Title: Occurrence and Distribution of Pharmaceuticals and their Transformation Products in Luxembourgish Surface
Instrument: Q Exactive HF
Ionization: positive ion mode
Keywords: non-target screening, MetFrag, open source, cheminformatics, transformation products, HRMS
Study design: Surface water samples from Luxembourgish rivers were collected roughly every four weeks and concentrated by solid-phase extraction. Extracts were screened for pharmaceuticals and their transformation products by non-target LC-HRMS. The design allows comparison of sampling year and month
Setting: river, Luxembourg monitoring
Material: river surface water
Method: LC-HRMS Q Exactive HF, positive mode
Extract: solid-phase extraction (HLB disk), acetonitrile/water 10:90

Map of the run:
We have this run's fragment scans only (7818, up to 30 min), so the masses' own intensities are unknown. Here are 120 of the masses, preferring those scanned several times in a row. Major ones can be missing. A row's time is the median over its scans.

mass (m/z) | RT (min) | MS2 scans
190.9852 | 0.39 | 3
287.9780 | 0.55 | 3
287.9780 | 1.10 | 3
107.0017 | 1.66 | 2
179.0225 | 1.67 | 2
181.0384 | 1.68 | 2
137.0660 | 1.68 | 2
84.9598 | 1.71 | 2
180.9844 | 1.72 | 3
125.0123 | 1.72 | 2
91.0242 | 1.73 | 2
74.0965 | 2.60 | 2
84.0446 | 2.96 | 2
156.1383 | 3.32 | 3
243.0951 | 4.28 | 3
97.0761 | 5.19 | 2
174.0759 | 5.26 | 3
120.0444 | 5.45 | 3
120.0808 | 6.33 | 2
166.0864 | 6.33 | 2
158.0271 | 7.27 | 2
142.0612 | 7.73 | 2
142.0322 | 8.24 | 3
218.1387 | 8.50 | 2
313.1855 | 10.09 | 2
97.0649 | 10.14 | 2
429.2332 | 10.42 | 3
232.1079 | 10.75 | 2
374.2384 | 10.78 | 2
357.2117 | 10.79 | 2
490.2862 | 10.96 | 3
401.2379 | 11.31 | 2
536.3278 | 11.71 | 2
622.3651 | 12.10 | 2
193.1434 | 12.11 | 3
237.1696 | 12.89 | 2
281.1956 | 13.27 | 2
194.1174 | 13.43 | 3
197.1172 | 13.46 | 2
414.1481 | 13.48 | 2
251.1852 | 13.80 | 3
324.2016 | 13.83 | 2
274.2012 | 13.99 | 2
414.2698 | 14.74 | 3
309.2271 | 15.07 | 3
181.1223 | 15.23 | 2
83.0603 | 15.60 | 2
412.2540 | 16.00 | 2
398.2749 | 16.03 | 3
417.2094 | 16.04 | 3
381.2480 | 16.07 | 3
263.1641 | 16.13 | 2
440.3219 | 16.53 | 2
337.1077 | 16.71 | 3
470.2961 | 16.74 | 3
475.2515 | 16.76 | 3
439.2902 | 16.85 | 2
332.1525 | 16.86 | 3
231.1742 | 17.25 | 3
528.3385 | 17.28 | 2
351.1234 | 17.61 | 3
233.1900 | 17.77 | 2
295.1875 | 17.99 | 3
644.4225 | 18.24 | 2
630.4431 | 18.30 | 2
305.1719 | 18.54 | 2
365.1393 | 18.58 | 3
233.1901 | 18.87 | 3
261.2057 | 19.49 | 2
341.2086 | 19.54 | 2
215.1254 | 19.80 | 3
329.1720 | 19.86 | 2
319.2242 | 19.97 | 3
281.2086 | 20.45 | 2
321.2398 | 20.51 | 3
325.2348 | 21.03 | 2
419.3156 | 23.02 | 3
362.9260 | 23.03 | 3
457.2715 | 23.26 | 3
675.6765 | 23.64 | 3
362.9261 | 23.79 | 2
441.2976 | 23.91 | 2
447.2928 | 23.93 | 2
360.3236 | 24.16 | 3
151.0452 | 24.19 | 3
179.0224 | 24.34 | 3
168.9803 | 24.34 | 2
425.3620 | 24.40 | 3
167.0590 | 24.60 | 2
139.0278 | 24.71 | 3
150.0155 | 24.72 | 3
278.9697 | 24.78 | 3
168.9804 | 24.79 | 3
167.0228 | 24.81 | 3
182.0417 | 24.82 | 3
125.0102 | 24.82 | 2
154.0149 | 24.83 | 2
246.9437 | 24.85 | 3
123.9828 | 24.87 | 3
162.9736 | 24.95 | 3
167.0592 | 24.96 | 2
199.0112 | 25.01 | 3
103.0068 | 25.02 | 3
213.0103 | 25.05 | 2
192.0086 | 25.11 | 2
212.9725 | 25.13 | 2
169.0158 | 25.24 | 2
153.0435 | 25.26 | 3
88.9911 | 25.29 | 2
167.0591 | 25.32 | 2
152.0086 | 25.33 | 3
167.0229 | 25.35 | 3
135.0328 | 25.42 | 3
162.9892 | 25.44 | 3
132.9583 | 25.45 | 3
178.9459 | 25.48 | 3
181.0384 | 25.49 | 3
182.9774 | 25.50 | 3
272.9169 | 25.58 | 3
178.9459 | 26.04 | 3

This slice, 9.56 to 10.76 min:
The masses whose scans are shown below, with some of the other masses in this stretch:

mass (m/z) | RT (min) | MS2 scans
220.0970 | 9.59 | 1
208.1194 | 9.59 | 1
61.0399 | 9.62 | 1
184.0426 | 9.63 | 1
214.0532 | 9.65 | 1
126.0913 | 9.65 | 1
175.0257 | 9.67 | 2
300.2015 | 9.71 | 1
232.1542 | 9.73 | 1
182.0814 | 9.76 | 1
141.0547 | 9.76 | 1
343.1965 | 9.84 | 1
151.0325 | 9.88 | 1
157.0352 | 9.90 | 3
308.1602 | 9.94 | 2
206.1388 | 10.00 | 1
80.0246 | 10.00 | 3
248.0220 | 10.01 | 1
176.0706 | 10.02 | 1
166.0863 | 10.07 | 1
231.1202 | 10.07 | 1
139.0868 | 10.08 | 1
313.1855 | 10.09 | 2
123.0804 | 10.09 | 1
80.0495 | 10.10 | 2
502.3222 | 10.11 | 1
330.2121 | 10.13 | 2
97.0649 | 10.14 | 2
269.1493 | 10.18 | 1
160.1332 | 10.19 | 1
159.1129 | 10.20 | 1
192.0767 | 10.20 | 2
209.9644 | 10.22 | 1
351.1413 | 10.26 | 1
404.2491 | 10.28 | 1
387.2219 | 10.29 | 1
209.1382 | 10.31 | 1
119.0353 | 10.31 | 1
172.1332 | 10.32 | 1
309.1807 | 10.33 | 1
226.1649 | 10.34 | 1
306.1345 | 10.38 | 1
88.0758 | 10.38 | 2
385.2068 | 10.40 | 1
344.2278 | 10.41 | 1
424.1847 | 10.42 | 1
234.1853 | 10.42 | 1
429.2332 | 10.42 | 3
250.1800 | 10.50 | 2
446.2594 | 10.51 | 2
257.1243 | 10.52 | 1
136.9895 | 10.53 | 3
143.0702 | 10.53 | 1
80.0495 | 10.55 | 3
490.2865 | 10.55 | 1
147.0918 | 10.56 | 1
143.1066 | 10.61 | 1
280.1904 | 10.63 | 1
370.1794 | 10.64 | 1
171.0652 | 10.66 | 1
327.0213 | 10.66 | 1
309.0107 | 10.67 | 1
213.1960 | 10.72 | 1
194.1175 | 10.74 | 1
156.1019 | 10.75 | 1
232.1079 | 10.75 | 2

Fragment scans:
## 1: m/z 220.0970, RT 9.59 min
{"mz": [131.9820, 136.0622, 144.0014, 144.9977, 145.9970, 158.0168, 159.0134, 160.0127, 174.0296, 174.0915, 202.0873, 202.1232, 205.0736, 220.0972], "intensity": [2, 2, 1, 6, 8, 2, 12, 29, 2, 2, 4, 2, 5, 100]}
Ion formula probably C12H14NO3+.

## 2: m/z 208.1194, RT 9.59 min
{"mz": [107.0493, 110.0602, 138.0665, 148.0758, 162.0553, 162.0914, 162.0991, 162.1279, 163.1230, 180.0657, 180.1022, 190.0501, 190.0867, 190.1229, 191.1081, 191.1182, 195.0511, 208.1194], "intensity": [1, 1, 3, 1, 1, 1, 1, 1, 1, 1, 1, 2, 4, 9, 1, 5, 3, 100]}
Ion formula probably C9H14N5O+. The call may need more than this one scan.

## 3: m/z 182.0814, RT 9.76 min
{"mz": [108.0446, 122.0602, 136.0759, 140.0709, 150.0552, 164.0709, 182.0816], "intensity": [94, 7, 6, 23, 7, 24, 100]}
[M+H]+ of C9H11NO3; best candidate, uncertain: N-(4-hydroxy-3-methoxyphenyl)acetamide, COc1cc(NC(C)=O)ccc1O. Confidence 0.52.
Chance of each structure for C9H11NO3 [M+H]+:
  N-(4-hydroxy-3-methoxyphenyl)acetamide, COc1cc(NC(C)=O)ccc1O (0.52)
  N-(3-hydroxy-4-methoxyphenyl)acetamide, COc1ccc(NC(C)=O)cc1O (0.09)
  other (0.39)
Peaks:
  182.0816 = precursor
  164.0709 = C9H10NO2+
  150.0552 = C8H8NO2+
  140.0709 = C7H10NO2+
  136.0759 = C8H10NO+
  122.0602 = C7H8NO+
  108.0446 = C6H6NO+

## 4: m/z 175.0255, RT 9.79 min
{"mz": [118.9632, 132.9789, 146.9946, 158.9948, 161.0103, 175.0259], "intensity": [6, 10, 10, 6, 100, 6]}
Probably not a sample metabolite as such: calcium adduct ion, CaC3H12O4Na+. Confidence 0.62.

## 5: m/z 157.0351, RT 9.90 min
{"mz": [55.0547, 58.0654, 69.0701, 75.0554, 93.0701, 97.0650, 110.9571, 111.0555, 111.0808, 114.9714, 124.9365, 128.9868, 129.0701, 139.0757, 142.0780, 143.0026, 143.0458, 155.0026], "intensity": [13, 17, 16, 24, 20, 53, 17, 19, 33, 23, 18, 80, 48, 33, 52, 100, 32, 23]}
No formula scored well. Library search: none.

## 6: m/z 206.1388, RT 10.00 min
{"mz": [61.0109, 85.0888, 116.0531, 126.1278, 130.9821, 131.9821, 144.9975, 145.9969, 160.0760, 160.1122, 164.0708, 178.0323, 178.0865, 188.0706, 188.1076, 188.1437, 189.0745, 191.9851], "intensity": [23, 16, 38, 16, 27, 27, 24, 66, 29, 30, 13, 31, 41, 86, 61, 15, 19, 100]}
Ion formula probably C9H20NO4+. This scan alone may not settle the call.

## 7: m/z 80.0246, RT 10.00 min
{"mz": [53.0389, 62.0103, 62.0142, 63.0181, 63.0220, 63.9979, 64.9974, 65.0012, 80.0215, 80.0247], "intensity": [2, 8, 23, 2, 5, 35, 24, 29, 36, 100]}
Composition C2H7OS+; not identified further. The selected precursor is its M+1 isotope peak.

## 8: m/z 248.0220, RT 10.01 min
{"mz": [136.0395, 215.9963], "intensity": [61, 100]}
Neutral losses: CH4O to 215.9963. Tentative formulas, best first: C8H10NO6S+, score 0.73; C11H7ClN3O2+, score 0.25. The first would be C8H9NO6S as [M+H]+. If C8H10NO6S+: assigned product ions: 215.9963 C7H6NO5S+, 136.0395 C7H6NO2+. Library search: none.

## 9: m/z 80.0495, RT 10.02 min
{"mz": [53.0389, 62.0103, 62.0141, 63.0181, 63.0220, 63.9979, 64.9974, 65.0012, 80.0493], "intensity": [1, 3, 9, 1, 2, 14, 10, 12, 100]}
Ion formula probably C5H6N+.

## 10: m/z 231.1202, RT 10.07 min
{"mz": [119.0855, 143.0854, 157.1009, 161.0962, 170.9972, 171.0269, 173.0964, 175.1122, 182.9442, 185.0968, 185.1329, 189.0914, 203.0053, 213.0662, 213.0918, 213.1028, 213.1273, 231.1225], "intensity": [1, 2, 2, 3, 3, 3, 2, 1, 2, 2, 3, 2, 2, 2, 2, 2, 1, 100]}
Ion formula probably C9H20NaO5+. This ion alone may not settle the call.

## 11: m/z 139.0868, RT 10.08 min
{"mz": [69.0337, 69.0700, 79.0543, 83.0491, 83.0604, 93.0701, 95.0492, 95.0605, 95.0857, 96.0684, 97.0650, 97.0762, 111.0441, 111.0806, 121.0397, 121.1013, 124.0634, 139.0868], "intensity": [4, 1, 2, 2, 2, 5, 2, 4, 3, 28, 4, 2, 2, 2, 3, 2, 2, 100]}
Likely formula C7H10N2O ([M+H]+, ion C7H11N2O+). Confidence 0.75.
Peaks:
  139.0868 = precursor
  97.0762 = C5H9N2+
  97.0650 = C6H9O+
  95.0605 = C5H7N2+
  95.0492 = C6H7O+
  83.0604 = C4H7N2+
  83.0491 = C5H7O+
  79.0543 = C6H7+
  69.0700 = C5H9+
  69.0337 = C4H5O+

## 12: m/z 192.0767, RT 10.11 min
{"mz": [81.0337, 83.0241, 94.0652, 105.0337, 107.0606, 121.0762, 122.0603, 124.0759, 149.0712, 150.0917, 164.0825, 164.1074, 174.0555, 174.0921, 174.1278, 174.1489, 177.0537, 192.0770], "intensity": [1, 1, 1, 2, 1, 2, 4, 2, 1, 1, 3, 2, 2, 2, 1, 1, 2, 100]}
Likely formula C9H9N3O2 ([M+H]+, ion C9H10N3O2+). Confidence 0.72.
Chance of each structure for C9H9N3O2 [M+H]+:
  5-methyl-5-pyridin-4-ylimidazolidine-2,4-dione, CC1(c2ccncc2)NC(=O)NC1=O (0.08)
  2,3-dimethoxypyrido[2,3-b]pyrazine, COc1nc2cccnc2nc1OC (0.03)
  other (0.89)
Peaks:
  192.0770 = precursor
  177.0537 = C8H7N3O2+•
  164.0825 = C8H10N3O+
  149.0712 = C8H9N2O+
  124.0759 = C7H10NO+
  122.0603 = C7H8NO+
  121.0762 = C7H9N2+
  107.0606 = C6H7N2+
  105.0337 = C7H5O+
  94.0652 = C6H8N+
  83.0241 = C3H3N2O+
  81.0337 = C5H5O+

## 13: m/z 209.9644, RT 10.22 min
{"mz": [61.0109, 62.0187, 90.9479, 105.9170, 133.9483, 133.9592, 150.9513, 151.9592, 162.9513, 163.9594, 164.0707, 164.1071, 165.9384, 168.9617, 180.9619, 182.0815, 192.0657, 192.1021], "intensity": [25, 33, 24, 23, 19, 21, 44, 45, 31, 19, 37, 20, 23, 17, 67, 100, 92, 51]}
Reads as inorganic or metal-containing ion. Confidence 0.80.

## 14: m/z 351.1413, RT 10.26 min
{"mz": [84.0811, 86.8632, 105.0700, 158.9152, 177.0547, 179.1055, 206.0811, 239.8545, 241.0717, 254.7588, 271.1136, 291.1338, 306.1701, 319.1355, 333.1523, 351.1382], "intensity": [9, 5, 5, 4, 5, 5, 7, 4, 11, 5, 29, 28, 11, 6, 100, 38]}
Composition C13H28KO8+; not identified further. This ion alone may not settle the call.

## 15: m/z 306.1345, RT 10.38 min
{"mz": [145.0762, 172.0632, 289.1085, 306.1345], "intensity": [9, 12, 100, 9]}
Likely formula C17H15N5O ([M+H]+, ion C17H16N5O+). Confidence 0.95.
Peaks:
  306.1345 = precursor
  289.1085 = C17H13N4O+
  172.0632 = C10H8N2O+•
  145.0762 = C9H9N2+

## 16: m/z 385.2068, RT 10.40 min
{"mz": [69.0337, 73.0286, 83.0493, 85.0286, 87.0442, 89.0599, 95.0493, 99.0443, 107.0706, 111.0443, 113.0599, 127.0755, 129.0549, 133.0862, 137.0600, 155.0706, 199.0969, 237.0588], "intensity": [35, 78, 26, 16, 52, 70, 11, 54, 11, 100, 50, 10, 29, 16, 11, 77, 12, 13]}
Likely formula C16H32O10 ([M+H]+, ion C16H33O10+). Confidence 0.93.
Peaks:
  199.0969 = C10H15O4+
  155.0706 = C8H11O3+
  137.0600 = C8H9O2+
  133.0862 = C6H13O3+
  129.0549 = C6H9O3+
  127.0755 = C7H11O2+
  113.0599 = C6H9O2+
  111.0443 = C6H7O2+
  107.0706 = C4H11O3+
  99.0443 = C5H7O2+
  95.0493 = C6H7O+
  89.0599 = C4H9O2+
  87.0442 = C4H7O2+
  85.0286 = C4H5O2+
  83.0493 = C5H7O+
  73.0286 = C3H5O2+
  69.0337 = C4H5O+

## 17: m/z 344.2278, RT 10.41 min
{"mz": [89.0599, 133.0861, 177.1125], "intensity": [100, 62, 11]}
[M+NH4]+ of C14H30O8: heptaethylene glycol, OCCOCCOCCOCCOCCOCCOCCO, or an isomer much like it. Confidence 0.98.
Chance of each structure for C14H30O8 [M+NH4]+:
  heptaethylene glycol, OCCOCCOCCOCCOCCOCCOCCO (0.48)
  other (0.52)
Peaks:
  177.1125 = C8H17O4+
  133.0861 = C6H13O3+
  89.0599 = C4H9O2+

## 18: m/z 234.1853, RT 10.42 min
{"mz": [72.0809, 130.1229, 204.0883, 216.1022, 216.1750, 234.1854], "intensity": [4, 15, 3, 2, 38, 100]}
Likely formula C15H23NO ([M+H]+, ion C15H24NO+). Confidence 0.84.
Chance of each structure for C15H23NO [M+H]+:
  CCC=CCCCNCC(O)c1ccccc1 (0.15)
  other (0.85)
Peaks:
  234.1854 = precursor
  216.1750 = C15H22N+
  130.1229 = C7H16NO+
  72.0809 = C4H10N+

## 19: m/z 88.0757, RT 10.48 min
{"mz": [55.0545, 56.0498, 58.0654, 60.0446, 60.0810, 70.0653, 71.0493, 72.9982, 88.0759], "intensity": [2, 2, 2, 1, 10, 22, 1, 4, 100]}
Likely formula C4H9NO ([M+H]+, ion C4H10NO+). This scan alone may not settle the call. Confidence 0.93.
Chance of each structure for C4H9NO [M+H]+:
  2-(1-Aziridinyl)ethanol, OCCN1CC1 (0.17)
  butanal oxime, CCCC=NO (0.03)
  N-propylformamide, CCCNC=O (0.03)
  other (0.77)
Peaks:
  88.0759 = precursor
  71.0493 = C4H7O+
  70.0653 = C4H8N+
  60.0810 = C3H10N+
  60.0446 = C2H6NO+
  58.0654 = C3H8N+
  56.0498 = C3H6N+

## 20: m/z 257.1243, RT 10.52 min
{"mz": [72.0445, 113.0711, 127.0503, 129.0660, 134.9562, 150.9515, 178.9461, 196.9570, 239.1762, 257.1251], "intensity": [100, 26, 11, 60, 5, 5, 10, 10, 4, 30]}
Composition C10H17N4O4+; not identified further. Confidence 0.99.
Peaks:
  257.1251 = precursor
  129.0660 = C5H9N2O2+
  127.0503 = C5H7N2O2+
  113.0711 = C5H9N2O+
  72.0445 = C3H6NO+

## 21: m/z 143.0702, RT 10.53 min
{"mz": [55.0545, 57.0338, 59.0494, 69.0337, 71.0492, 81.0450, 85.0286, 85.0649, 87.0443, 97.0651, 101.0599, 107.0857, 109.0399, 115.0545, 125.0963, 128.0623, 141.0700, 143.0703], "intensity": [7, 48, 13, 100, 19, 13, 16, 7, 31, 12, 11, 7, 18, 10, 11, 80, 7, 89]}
Composition C7H11O3+; not identified further. Confidence 0.97.
Chance of each structure for C7H10O3 [M+H]+:
  Glycidyl methacrylate, C=C(C)C(=O)OCC1CO1 (0.16)
  4-hydroxybut-2-ynyl propanoate, CCC(=O)OCC#CCO (0.03)
  other (0.81)
Peaks:
  143.0703 = precursor
  101.0599 = C5H9O2+
  97.0651 = C6H9O+
  87.0443 = C4H7O2+
  85.0649 = C5H9O+
  85.0286 = C4H5O2+
  71.0492 = C4H7O+
  69.0337 = C4H5O+
  59.0494 = C3H7O+
  57.0338 = C3H5O+
  55.0545 = C4H7+

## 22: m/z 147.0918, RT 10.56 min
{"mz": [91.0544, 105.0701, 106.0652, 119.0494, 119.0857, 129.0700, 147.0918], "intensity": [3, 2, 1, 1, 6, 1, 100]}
Likely formula C9H10N2 ([M+H]+, ion C9H11N2+).

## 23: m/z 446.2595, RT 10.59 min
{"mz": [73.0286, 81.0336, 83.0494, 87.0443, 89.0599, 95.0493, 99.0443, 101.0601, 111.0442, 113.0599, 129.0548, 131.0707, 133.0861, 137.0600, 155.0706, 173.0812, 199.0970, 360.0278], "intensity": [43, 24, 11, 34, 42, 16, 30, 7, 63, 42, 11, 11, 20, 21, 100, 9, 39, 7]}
Ion formula probably C18H40NO11+. This ion alone may not settle the call. Confidence 0.77.
Peaks:
  199.0970 = C10H15O4+
  173.0812 = C8H13O4+
  155.0706 = C8H11O3+
  137.0600 = C8H9O2+
  133.0861 = C6H13O3+
  131.0707 = C6H11O3+
  129.0548 = C6H9O3+
  113.0599 = C6H9O2+
  111.0442 = C6H7O2+
  101.0601 = C5H9O2+
  99.0443 = C5H7O2+
  95.0493 = C6H7O+
  89.0599 = C4H9O2+
  87.0443 = C4H7O2+
  83.0494 = C5H7O+
  81.0336 = C5H5O+
  73.0286 = C3H5O2+

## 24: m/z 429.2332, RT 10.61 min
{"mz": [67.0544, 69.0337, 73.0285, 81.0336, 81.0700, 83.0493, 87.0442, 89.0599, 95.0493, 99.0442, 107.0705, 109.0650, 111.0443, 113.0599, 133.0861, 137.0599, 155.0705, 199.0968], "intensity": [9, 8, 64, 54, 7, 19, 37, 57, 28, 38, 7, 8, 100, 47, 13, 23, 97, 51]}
Likely formula C18H36O11 ([M+H]+, ion C18H37O11+). Confidence 0.82.
Peaks:
  199.0968 = C10H15O4+
  155.0705 = C8H11O3+
  137.0599 = C8H9O2+
  133.0861 = C6H13O3+
  113.0599 = C6H9O2+
  111.0443 = C6H7O2+
  109.0650 = C7H9O+
  107.0705 = C4H11O3+
  99.0442 = C5H7O2+
  95.0493 = C6H7O+
  89.0599 = C4H9O2+
  87.0442 = C4H7O2+
  83.0493 = C5H7O+
  81.0700 = C6H9+
  81.0336 = C5H5O+
  73.0285 = C3H5O2+
  69.0337 = C4H5O+
  67.0544 = C5H7+

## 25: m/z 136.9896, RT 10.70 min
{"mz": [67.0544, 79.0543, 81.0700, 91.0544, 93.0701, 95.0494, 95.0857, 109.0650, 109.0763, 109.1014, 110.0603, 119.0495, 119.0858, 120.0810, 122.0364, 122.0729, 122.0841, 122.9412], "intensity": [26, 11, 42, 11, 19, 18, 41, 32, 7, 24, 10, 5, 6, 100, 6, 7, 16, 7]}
No formula scored well. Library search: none.

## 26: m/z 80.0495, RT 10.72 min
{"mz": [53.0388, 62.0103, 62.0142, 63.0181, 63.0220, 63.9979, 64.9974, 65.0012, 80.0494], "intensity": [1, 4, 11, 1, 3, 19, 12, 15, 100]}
Ion formula probably C5H6N+.

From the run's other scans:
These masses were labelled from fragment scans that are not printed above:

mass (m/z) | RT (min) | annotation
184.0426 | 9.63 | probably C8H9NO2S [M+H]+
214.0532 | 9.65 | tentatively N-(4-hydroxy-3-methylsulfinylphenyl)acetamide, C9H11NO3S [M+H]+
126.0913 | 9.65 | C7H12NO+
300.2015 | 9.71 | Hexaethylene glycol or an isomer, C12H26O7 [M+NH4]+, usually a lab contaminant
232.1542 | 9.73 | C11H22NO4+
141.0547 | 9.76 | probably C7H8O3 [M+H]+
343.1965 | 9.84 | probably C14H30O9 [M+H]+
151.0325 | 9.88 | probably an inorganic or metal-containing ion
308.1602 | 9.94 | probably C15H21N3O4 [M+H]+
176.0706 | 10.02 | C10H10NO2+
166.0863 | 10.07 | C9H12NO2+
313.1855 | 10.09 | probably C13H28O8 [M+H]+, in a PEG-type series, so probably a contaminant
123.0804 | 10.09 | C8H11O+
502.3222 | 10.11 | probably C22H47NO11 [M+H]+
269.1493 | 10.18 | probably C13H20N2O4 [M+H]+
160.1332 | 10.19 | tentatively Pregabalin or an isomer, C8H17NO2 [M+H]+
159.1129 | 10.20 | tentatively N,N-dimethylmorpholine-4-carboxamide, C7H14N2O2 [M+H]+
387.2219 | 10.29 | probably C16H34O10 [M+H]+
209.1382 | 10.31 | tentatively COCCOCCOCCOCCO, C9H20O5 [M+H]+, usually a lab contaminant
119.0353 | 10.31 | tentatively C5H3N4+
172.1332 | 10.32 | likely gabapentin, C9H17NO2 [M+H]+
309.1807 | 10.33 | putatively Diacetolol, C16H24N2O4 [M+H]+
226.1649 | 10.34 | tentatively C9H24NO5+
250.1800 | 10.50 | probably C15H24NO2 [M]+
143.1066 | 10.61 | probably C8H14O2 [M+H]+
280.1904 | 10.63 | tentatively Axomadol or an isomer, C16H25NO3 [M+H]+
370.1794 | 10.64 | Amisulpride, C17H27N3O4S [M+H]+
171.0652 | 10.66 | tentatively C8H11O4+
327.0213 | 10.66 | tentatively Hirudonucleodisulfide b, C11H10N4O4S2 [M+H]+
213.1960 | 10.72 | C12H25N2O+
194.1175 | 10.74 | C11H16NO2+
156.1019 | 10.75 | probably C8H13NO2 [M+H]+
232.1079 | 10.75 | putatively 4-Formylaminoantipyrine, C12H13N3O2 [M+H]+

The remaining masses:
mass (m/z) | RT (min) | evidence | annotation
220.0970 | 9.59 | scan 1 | tentatively C12H14NO3+
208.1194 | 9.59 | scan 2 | tentatively C9H14N5O+
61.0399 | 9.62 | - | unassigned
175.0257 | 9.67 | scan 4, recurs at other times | probably a calcium adduct ion (perhaps background, or a peak's tail)
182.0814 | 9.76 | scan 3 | tentatively N-(4-hydroxy-3-methoxyphenyl)acetamide, C9H11NO3 [M+H]+
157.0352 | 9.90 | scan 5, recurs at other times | unassigned (perhaps background, or a peak's tail)
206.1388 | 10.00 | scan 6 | tentatively C9H20NO4+
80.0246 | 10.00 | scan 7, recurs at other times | perhaps an isotope peak of C2H7OS+ (perhaps background, or a peak's tail)
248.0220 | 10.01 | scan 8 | unassigned
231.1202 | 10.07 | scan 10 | tentatively C9H20NaO5+
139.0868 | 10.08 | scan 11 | probably C7H10N2O [M+H]+
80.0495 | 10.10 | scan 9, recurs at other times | tentatively C5H6N+ (perhaps background, or a peak's tail)
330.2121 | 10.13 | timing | probably [M+NH4]+ of the molecule that gives 313.1855 (C13H28O8), in a PEG-type series, so probably a contaminant
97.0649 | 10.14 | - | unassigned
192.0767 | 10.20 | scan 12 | probably C9H9N3O2 [M+H]+
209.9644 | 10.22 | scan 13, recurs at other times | probably an inorganic or metal-containing ion (perhaps background, or a peak's tail)
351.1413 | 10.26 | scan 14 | probably C13H28KO8+
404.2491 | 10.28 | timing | probably [M+NH4]+ of the molecule that gives 387.2219 (C16H34O10)
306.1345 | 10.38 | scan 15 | probably C17H15N5O [M+H]+
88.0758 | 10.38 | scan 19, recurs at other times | probably C4H9NO [M+H]+ (perhaps background, or a peak's tail)
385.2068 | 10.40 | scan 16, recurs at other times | probably C16H32O10 [M+H]+ (perhaps background, or a peak's tail)
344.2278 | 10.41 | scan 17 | heptaethylene glycol or an isomer, C14H30O8 [M+NH4]+, usually a lab contaminant
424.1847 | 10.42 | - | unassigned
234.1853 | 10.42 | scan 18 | probably C15H23NO [M+H]+
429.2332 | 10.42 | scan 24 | probably C18H36O11 [M+H]+
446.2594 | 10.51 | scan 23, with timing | probably [M+NH4]+ of the molecule that gives 429.2332 (C18H36O11)
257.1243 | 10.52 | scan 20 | C10H17N4O4+
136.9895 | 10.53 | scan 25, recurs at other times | unassigned (perhaps background, or a peak's tail)
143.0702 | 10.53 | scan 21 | C7H11O3+
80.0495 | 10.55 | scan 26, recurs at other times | tentatively C5H6N+ (perhaps background, or a peak's tail)
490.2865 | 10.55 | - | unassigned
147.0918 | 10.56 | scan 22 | probably C9H10N2 [M+H]+
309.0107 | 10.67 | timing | probably [M+H-H2O]+ of the molecule that gives 327.0213 (tentatively Hirudonucleodisulfide b)

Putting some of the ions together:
- At 10.09 min, 2 masses probably come from one molecule, C13H28O8, in a PEG-type series, so probably a contaminant: 313.1855 [M+H]+ and 330.2121 [M+NH4]+.
- At 10.29 min, 2 masses probably come from one molecule, C16H34O10: 387.2219 [M+H]+ and 404.2491 [M+NH4]+.
- At 10.42 min, 2 masses probably come from one molecule, C18H36O11: 429.2332 [M+H]+ and 446.2594 [M+NH4]+.
- At 10.66 min, 2 masses probably come from one molecule, tentatively Hirudonucleodisulfide b (C11H10N4O4S2): 327.0213 [M+H]+ and 309.0107 [M+H-H2O]+.